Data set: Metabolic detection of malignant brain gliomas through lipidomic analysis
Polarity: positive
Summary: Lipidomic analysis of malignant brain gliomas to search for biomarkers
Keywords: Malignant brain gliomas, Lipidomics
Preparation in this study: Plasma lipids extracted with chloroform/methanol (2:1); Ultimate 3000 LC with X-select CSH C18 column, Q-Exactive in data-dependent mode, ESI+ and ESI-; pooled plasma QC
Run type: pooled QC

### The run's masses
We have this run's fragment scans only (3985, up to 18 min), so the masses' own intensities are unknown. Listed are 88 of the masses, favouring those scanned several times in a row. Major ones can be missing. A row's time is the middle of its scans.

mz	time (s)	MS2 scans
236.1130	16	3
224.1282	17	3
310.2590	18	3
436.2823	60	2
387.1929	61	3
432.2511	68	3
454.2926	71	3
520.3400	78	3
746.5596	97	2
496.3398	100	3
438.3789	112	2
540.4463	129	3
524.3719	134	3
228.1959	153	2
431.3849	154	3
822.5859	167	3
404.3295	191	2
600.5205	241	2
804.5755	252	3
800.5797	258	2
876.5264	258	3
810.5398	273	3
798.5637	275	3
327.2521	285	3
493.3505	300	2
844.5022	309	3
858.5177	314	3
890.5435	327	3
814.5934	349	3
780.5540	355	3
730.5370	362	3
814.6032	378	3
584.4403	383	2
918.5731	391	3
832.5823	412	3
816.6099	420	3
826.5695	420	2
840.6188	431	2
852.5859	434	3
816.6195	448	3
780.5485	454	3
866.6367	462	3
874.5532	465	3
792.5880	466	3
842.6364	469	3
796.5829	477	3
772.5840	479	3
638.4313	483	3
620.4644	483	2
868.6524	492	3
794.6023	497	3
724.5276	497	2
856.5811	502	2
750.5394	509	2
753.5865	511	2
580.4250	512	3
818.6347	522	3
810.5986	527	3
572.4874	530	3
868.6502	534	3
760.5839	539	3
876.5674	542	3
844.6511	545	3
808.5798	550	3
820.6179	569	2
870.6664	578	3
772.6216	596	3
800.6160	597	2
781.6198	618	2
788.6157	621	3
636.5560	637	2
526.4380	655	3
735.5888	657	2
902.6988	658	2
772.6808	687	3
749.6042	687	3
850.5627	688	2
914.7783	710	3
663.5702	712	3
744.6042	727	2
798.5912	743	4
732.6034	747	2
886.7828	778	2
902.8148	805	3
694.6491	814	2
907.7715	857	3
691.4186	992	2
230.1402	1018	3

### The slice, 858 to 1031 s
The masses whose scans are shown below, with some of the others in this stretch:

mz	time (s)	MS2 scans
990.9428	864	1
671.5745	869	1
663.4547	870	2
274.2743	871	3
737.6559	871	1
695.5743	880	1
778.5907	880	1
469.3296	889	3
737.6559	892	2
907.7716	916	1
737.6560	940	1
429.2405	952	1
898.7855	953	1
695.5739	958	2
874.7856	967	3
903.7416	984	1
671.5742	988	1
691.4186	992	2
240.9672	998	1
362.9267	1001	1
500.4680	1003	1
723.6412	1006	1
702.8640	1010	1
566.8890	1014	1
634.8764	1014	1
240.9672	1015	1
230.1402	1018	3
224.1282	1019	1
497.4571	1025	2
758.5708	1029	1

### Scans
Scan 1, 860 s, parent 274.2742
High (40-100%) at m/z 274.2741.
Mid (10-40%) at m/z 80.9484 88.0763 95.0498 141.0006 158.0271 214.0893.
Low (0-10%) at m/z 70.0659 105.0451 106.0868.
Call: Composition C16H36NO2+; not identified further.

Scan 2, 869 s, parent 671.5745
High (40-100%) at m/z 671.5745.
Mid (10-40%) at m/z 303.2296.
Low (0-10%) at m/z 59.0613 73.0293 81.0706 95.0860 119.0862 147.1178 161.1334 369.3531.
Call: A weak lead: CE 18:2, C45H76O2, [M+Na]+. (p = 0.50).
Fragment ions: m/z 671.5745 precursor | m/z 303.2296 C18H32NaO2+ | m/z 161.1334 C12H17+ | m/z 147.1178 C11H15+ | m/z 119.0862 C9H11+ | m/z 95.0860 C7H11+ | m/z 81.0706 C6H9+ | m/z 73.0293 C3H5O2+

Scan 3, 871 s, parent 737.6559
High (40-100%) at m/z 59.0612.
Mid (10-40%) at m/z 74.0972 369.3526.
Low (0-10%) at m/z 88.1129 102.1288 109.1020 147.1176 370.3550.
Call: Low-mass fragments fit 147.1176 C11H15+, 102.1288 C6H16N+, 74.0972 C4H12N+, 59.0612 C2H7N2+.

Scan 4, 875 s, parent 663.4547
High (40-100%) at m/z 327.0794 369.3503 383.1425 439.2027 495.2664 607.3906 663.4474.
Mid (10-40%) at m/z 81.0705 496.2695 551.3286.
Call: C42H64O4P+; most likely C42H63O4P as [M+H]+. No structure assigned. (p = 0.95).
Fragment ions: m/z 607.3906 C38H56O4P+ | m/z 551.3286 C34H48O4P+ | m/z 495.2664 C30H40O4P+ | m/z 439.2027 C26H32O4P+ | m/z 383.1425 C22H24O4P+ | m/z 81.0705 C6H9+

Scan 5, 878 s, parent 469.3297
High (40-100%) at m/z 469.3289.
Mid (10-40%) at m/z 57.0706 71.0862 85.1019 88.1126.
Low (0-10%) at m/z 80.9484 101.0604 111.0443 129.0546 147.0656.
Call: Ion formula probably C28H46NaO4+. Another ion of the same compound would help confirm this. (p = 0.73).
Fragment ions: m/z 469.3289 precursor | m/z 147.0656 C6H11O4+ | m/z 129.0546 C6H9O3+ | m/z 111.0443 C6H7O2+ | m/z 101.0604 C5H9O2+ | m/z 85.1019 C6H13+ | m/z 71.0862 C5H11+ | m/z 57.0706 C4H9+

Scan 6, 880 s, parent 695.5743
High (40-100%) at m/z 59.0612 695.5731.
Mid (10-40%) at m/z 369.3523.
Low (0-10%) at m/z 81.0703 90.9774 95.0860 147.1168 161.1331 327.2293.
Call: Ion formula probably C47H76NaO2+. Much of the strong signal is not assigned to this ion.

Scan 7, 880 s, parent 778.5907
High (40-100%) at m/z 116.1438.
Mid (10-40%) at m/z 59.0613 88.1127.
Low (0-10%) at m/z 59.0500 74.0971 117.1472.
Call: Low-mass fragments fit 116.1438 C7H18N+, 88.1127 C5H14N+, 74.0971 C4H12N+, 59.0613 C2H7N2+.

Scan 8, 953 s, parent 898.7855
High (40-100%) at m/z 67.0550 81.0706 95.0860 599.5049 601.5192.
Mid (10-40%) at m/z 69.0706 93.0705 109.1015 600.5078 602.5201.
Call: Composition C57H104NO6+; not identified further. (p = 1.00).
Fragment ions: m/z 601.5192 C39H69O4+ | m/z 599.5049 C39H67O4+ | m/z 109.1015 C8H13+ | m/z 95.0860 C7H11+ | m/z 93.0705 C7H9+ | m/z 81.0706 C6H9+ | m/z 69.0706 C5H9+ | m/z 67.0550 C5H7+

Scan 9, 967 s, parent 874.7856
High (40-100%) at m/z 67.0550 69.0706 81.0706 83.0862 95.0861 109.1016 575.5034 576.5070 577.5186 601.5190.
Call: Lipid: TG 52:3 (C55H100O6, [M+NH4]+). Sum composition; the individual chains are not resolved.
Fragment ions: m/z 601.5190 C39H69O4+ | m/z 577.5186 C37H69O4+ | m/z 575.5034 C37H67O4+ | m/z 109.1016 C8H13+ | m/z 95.0861 C7H11+ | m/z 83.0862 C6H11+ | m/z 81.0706 C6H9+ | m/z 69.0706 C5H9+ | m/z 67.0550 C5H7+

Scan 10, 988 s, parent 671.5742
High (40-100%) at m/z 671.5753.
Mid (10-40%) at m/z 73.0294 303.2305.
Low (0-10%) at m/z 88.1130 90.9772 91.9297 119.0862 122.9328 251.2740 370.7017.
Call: Lipid CE 18:2 (C45H76O2, [M+Na]+); chains and positions are not fixed. Another ion of the same compound would help confirm this. (p = 0.91).
Fragment ions: m/z 671.5753 precursor | m/z 303.2305 C18H32NaO2+ | m/z 251.2740 C18H35+ | m/z 119.0862 C9H11+ | m/z 73.0294 C3H5O2+

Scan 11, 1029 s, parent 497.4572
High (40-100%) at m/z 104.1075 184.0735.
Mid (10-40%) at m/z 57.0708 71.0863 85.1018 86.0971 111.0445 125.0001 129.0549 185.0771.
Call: Low-mass fragments fit 104.1075 C5H14NO+, 86.0971 C5H12N+, 85.1018 C6H13+, 71.0863 C5H11+, 57.0708 C4H9+.

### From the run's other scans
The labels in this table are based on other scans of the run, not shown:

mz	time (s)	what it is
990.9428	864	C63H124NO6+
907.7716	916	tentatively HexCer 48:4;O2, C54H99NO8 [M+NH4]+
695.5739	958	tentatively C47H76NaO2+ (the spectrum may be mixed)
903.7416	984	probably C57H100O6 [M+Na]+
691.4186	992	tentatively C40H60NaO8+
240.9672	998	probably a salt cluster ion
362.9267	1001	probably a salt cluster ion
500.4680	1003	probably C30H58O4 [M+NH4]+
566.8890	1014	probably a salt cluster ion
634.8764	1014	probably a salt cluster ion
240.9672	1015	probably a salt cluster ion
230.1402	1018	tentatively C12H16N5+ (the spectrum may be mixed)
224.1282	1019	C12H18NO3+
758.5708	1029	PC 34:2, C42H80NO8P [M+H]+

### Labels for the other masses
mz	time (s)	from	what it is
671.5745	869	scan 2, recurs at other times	tentatively CE 18:2, C45H76O2 [M+Na]+ (perhaps background, or a peak's tail)
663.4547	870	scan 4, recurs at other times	probably C42H63O4P [M+H]+ (perhaps background, or a peak's tail)
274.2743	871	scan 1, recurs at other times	probably C16H36NO2+ (perhaps background, or a peak's tail)
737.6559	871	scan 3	unassigned
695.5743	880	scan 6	tentatively C47H76NaO2+ (the spectrum may be mixed)
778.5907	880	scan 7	unassigned
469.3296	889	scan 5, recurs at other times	tentatively C28H46NaO4+ (perhaps background, or a peak's tail)
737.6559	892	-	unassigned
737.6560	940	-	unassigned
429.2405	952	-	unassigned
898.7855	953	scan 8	C57H104NO6+
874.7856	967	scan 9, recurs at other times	TG 52:3, C55H100O6 [M+NH4]+ (perhaps background, or a peak's tail)
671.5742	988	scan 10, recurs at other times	likely CE 18:2, C45H76O2 [M+Na]+ (perhaps background, or a peak's tail)
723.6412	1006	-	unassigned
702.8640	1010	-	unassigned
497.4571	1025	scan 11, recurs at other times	unassigned (perhaps background, or a peak's tail)